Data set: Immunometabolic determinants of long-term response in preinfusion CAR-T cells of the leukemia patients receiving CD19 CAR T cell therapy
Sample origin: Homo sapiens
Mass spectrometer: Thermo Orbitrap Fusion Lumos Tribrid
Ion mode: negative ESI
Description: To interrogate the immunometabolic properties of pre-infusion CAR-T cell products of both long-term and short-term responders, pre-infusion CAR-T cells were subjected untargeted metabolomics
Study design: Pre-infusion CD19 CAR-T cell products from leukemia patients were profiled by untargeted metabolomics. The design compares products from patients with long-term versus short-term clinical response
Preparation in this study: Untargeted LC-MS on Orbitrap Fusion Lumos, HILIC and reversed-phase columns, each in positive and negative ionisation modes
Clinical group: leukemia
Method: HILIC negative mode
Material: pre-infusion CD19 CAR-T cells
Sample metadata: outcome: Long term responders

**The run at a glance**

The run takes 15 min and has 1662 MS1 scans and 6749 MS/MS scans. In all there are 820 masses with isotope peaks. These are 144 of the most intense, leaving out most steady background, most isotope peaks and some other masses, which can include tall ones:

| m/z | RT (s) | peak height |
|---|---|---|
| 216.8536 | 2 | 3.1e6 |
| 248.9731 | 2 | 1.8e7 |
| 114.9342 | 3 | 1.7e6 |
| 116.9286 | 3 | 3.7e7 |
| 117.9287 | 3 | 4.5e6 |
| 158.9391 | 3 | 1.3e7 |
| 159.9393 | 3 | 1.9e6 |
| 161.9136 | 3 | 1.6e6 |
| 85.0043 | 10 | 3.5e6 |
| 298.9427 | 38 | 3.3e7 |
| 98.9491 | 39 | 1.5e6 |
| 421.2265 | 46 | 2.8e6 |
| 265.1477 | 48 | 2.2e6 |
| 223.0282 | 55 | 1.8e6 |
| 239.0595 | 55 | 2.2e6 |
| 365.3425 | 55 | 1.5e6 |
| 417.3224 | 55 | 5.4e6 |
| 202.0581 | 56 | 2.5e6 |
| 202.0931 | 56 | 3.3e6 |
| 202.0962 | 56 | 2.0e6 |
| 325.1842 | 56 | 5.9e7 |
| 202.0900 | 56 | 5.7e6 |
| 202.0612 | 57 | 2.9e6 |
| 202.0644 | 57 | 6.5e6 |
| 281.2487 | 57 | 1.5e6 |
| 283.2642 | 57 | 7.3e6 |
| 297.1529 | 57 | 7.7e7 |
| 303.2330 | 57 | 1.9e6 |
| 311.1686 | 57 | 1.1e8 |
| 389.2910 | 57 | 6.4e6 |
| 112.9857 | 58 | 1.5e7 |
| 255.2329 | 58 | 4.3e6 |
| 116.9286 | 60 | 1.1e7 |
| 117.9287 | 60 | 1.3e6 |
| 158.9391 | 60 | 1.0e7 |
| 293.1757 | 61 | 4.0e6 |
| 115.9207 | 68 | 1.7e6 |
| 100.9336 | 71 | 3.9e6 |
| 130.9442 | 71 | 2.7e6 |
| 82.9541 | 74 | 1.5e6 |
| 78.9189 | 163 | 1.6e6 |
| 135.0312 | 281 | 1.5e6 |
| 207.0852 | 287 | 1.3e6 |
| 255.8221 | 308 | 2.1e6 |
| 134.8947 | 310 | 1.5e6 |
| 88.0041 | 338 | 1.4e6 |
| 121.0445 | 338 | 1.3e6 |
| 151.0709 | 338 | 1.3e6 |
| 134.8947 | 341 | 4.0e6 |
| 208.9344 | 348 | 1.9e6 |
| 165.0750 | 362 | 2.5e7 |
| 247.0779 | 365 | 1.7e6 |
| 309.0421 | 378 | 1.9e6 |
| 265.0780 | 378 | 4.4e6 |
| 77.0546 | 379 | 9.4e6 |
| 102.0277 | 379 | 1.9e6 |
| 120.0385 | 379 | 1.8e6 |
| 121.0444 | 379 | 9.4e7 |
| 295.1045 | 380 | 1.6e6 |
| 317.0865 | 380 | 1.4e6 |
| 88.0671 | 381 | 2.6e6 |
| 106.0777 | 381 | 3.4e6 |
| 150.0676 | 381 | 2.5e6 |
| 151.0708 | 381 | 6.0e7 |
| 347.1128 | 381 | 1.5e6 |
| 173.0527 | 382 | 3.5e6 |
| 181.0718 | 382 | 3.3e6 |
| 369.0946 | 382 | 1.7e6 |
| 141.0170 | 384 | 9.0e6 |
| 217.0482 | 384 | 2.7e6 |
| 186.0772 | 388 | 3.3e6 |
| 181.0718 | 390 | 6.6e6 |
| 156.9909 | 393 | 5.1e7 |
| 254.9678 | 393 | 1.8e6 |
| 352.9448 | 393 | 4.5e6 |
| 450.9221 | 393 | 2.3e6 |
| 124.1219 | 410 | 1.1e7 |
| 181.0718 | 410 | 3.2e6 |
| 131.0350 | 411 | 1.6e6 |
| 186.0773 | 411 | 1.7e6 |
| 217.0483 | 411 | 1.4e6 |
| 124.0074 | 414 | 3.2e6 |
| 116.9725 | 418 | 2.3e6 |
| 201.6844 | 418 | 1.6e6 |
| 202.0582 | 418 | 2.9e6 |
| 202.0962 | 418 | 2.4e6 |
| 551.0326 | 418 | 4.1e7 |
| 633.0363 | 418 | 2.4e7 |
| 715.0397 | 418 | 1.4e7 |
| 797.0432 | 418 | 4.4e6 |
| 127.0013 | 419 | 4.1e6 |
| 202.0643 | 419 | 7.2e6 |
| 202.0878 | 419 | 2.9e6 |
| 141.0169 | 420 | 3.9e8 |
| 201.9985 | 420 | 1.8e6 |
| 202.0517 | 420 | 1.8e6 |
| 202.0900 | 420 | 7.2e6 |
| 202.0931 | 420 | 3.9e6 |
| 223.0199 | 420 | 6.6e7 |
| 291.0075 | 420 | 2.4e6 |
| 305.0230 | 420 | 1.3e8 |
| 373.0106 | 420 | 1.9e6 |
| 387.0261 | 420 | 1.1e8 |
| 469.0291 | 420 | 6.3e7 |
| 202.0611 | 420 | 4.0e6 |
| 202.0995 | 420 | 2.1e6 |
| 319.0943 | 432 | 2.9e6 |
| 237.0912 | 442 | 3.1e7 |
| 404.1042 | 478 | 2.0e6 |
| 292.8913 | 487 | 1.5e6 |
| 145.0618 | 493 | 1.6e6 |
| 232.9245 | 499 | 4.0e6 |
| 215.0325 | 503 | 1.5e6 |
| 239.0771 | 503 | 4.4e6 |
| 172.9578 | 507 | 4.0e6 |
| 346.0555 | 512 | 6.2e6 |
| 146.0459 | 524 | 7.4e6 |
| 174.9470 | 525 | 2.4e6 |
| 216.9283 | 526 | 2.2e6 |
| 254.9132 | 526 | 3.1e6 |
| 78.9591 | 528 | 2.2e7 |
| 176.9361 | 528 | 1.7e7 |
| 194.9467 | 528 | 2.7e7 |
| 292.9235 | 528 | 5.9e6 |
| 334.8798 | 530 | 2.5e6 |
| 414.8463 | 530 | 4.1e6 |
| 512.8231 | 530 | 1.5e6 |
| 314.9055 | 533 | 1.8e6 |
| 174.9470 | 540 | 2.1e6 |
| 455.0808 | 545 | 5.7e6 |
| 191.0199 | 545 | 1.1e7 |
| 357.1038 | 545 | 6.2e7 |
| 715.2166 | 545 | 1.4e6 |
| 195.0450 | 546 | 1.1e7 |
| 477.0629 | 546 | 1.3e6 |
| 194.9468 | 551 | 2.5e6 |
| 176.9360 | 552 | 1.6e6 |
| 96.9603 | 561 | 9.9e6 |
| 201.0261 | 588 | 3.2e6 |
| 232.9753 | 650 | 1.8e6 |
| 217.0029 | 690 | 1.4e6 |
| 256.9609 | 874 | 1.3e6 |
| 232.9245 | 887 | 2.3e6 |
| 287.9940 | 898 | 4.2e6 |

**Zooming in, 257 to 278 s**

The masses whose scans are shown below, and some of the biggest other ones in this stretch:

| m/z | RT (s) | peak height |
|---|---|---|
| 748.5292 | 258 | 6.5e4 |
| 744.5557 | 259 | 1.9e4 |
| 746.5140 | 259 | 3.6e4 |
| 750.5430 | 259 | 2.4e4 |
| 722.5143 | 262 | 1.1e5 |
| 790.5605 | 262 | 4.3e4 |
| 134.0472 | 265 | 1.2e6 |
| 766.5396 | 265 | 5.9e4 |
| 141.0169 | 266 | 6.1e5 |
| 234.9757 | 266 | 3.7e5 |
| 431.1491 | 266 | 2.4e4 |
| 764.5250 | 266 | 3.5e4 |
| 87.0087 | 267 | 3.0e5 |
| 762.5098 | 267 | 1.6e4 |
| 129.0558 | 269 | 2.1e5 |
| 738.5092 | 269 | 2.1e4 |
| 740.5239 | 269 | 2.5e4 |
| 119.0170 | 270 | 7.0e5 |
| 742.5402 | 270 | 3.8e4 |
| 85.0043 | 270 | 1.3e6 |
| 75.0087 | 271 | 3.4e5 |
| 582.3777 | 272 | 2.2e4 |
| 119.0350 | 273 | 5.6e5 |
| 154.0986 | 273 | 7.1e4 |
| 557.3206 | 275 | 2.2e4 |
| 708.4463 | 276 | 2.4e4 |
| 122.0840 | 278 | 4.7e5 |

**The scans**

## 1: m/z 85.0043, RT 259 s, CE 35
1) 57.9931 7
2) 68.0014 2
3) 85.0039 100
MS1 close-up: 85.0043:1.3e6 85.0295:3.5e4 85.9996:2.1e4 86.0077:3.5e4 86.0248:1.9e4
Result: Ion C2HN2O2-, likely [M-H]- of C2H2N2O2; structure open. Confidence 0.99.
Ranked candidates for C2H2N2O2 [M-H]-:
- 1-cyano-N-hydroxyformamide, N#CC(=O)NO, p=50%
- Furoxan, [O-][n+]1ccno1, p=7%
- other, p=43%
Peak assignments:
- 57.9931 CNO2- (HCN lost)
- 68.0014 C2N2O-•
- 85.0039 C2HN2O2- precursor

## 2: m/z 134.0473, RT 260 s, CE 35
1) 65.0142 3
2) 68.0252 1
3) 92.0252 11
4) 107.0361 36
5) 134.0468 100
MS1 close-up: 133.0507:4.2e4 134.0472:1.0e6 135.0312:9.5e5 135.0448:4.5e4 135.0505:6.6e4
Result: [M-H]- of C5H5N5: Adenine, Nc1nc[nH]c2ncnc1-2. Confidence 0.95.
Ranked candidates for C5H5N5 [M-H]-:
- Adenine, Nc1nc[nH]c2ncnc1-2, p=95%
- other, p=5%
Peak assignments:
- 65.0142 C3HN2- (C2H3N3 lost)
- 92.0252 C4H2N3- (CH2N2 lost)
- 107.0361 C4H3N4- (HCN lost)
- 134.0468 C5H4N5- precursor

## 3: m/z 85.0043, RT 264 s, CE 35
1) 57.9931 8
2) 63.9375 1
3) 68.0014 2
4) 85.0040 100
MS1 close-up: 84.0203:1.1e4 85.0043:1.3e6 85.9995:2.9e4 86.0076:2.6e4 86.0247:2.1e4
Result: Ion C2HN2O2-, likely [M-H]- of C2H2N2O2; structure open. Confidence 0.90.
Ranked candidates for C2H2N2O2 [M-H]-:
- 1-cyano-N-hydroxyformamide, N#CC(=O)NO, p=26%
- other, p=74%
Peak assignments:
- 57.9931 CNO2- (HCN lost)
- 68.0014 C2N2O-•
- 85.0040 C2HN2O2- precursor

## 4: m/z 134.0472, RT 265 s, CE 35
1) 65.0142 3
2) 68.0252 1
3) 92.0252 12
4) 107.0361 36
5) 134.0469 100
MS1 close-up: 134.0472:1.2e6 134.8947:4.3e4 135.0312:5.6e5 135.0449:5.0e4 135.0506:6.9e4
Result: [M-H]- of C5H5N5: Adenine, Nc1nc[nH]c2ncnc1-2. Confidence 0.95.
Ranked candidates for C5H5N5 [M-H]-:
- Adenine, Nc1nc[nH]c2ncnc1-2, p=95%
- other, p=5%
Peak assignments:
- 65.0142 C3HN2- (C2H3N3 lost)
- 92.0252 C4H2N3- (CH2N2 lost)
- 107.0361 C4H3N4- (HCN lost)
- 134.0469 C5H4N5- precursor

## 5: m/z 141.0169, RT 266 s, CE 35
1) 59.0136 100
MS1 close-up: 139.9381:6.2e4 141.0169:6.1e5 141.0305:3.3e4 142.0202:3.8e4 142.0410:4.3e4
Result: Ion C4H6NaO4-, likely [M+Na-2H]- of C4H8O4; structure open. Another ion of the same compound would help confirm this. Confidence 0.83.
Peak assignments:
- 59.0136 C2H3O2- (C2H3NaO2 lost)

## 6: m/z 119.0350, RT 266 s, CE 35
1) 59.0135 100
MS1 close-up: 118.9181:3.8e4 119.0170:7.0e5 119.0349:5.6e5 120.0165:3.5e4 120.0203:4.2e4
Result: Composition C4H7O4-; not identified further. This scan alone may not settle the call. Confidence 0.98. The spectrum may be mixed.
Peak assignments:
- 59.0135 C2H3O2- (C2H4O2 lost)

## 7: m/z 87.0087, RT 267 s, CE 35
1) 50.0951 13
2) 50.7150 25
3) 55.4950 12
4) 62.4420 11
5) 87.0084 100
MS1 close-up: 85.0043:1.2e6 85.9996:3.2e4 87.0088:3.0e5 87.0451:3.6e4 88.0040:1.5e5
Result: Ion formula probably C3H3O3-. This scan alone may not settle the call.

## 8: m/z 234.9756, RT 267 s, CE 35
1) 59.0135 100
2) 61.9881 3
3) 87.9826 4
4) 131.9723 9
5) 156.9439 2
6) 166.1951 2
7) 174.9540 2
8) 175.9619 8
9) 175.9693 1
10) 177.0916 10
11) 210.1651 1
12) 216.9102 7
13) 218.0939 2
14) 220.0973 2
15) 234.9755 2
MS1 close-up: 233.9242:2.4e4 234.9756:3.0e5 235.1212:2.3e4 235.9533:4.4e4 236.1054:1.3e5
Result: Low-mass fragments fit 59.0135 C2H3O2-. Candidate ion formulas, none certain: C6H4ClN2O6- 0.25.

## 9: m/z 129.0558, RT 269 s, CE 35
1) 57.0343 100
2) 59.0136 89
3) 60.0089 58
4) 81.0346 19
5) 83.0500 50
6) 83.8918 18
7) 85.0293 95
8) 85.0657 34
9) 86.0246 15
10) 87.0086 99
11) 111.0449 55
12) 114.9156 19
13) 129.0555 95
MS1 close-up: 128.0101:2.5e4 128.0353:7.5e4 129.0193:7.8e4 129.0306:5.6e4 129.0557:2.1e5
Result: Composition C6H9O3-; not identified further. Confidence 1.00.
Peak assignments:
- 57.0343 C3H5O- (C3H4O2 lost)
- 59.0136 C2H3O2- (C4H6O lost)
- 81.0346 C5H5O- (CH4O2 lost)
- 83.0500 C5H7O- (CH2O2 lost)
- 85.0293 C4H5O2- (C2H4O lost)
- 85.0657 C5H9O- (CO2 lost)
- 87.0086 C3H3O3- (C3H6 lost)
- 111.0449 C6H7O2- (H2O lost)
- 129.0555 C6H9O3- precursor

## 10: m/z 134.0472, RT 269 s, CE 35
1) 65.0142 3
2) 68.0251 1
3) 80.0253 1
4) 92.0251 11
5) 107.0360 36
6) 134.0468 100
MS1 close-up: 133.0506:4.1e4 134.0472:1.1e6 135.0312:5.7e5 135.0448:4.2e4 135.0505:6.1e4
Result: Level 2: Adenine | C5H5N5 | [M-H]- | Nc1ncnc2[nH]cnc12. Class: Organoheterocyclic compounds > Imidazopyrimidines.
Peak assignments:
- 65.0142 C3HN2- (C2H3N3 lost)
- 80.0253 C3H2N3- (C2H2N2 lost)
- 92.0251 C4H2N3- (CH2N2 lost)
- 107.0360 C4H3N4- (HCN lost)
- 134.0468 C5H4N5- precursor

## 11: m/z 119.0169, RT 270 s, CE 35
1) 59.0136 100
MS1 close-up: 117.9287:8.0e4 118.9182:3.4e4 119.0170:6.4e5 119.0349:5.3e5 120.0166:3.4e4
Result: Ion C4H7O2S-, likely [M-H]- of C4H8O2S; structure open. This scan alone may not settle the call. Confidence 0.83.
Ranked candidates for C4H8O2S [M-H]-:
- 3-(Methylthio)propionic acid, CSCCC(=O)O, p=25%
- 2-sulfanylethyl acetate, CC(=O)OCCS, p=3%
- other, p=72%
Peak assignments:
- 59.0136 C2H3O2- (C2H4S lost)

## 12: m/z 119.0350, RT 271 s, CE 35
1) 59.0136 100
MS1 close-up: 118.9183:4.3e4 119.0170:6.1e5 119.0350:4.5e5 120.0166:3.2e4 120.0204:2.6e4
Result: Composition C4H7O4-; not identified further. This scan alone may not settle the call. Confidence 0.98. The spectrum may be mixed.
Peak assignments:
- 59.0136 C2H3O2- (C2H4O2 lost)

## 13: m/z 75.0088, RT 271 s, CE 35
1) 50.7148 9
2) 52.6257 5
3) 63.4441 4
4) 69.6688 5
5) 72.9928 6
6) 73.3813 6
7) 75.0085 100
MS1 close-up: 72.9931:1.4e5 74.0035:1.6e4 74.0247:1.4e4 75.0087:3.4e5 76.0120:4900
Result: Composition C2H3O3-; not identified further. This scan alone may not settle the call.

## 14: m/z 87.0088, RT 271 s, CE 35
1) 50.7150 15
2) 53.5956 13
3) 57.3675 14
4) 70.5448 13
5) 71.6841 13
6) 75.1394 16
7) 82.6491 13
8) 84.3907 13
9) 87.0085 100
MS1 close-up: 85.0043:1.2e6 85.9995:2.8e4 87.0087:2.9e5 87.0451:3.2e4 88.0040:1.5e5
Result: Ion formula probably C3H3O3-. This scan alone may not settle the call.

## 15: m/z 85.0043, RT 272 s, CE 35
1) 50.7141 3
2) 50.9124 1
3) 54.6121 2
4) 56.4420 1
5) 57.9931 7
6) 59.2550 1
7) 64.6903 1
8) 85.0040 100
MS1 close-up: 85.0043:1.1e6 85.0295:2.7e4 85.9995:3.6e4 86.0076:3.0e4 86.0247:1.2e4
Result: Composition C2HN2O2-; not identified further. This scan alone may not settle the call.

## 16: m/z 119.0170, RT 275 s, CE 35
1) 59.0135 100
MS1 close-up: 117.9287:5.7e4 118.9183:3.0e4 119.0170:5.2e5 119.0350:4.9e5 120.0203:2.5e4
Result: Ion C4H7O2S-, likely [M-H]- of C4H8O2S; structure open. This scan alone may not settle the call. Confidence 0.83. The spectrum may be mixed.
Ranked candidates for C4H8O2S [M-H]-:
- 3-(Methylthio)propionic acid, CSCCC(=O)O, p=25%
- 2-sulfanylethyl acetate, CC(=O)OCCS, p=3%
- other, p=72%
Peak assignments:
- 59.0135 C2H3O2- (C2H4S lost)

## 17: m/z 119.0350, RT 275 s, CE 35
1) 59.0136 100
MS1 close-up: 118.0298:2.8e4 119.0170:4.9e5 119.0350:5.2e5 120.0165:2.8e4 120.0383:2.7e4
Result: Composition C4H7O4-; not identified further. This scan alone may not settle the call. Confidence 0.98. The spectrum may be mixed.
Peak assignments:
- 59.0136 C2H3O2- (C2H4O2 lost)

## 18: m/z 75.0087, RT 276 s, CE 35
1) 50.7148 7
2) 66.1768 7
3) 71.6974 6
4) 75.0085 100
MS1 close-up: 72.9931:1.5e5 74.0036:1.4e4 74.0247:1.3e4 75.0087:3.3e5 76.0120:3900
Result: Composition C2H3O3-; not identified further. This scan alone may not settle the call.

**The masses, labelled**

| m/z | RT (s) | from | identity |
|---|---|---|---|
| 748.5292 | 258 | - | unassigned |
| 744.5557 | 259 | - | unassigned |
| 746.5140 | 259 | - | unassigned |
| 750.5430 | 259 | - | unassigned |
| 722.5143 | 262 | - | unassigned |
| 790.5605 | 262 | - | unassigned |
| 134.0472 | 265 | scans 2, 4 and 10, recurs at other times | Adenine, C5H5N5 [M-H]- (perhaps background, or a peak's tail) |
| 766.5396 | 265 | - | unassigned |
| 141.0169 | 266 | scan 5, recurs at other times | probably C4H8O4 [M+Na-2H]- (perhaps background, or a peak's tail) |
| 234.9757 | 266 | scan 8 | unassigned |
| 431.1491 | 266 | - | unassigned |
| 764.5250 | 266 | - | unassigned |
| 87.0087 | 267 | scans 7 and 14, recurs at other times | tentatively C3H3O3- (perhaps background, or a peak's tail) |
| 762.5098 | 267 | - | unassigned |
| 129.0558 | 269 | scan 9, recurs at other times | C6H9O3- (perhaps background, or a peak's tail) |
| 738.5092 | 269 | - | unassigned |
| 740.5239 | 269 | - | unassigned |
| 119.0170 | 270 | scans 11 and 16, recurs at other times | probably C4H8O2S [M-H]- (perhaps background, or a peak's tail) |
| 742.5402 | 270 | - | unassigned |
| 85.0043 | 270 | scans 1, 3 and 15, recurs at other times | probably C2H2N2O2 [M-H]- (perhaps background, or a peak's tail) |
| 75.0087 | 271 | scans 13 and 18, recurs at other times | probably C2H3O3- (perhaps background, or a peak's tail) |
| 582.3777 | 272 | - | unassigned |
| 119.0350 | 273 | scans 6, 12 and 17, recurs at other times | probably C4H7O4- (the spectrum may be mixed) (perhaps background, or a peak's tail) |
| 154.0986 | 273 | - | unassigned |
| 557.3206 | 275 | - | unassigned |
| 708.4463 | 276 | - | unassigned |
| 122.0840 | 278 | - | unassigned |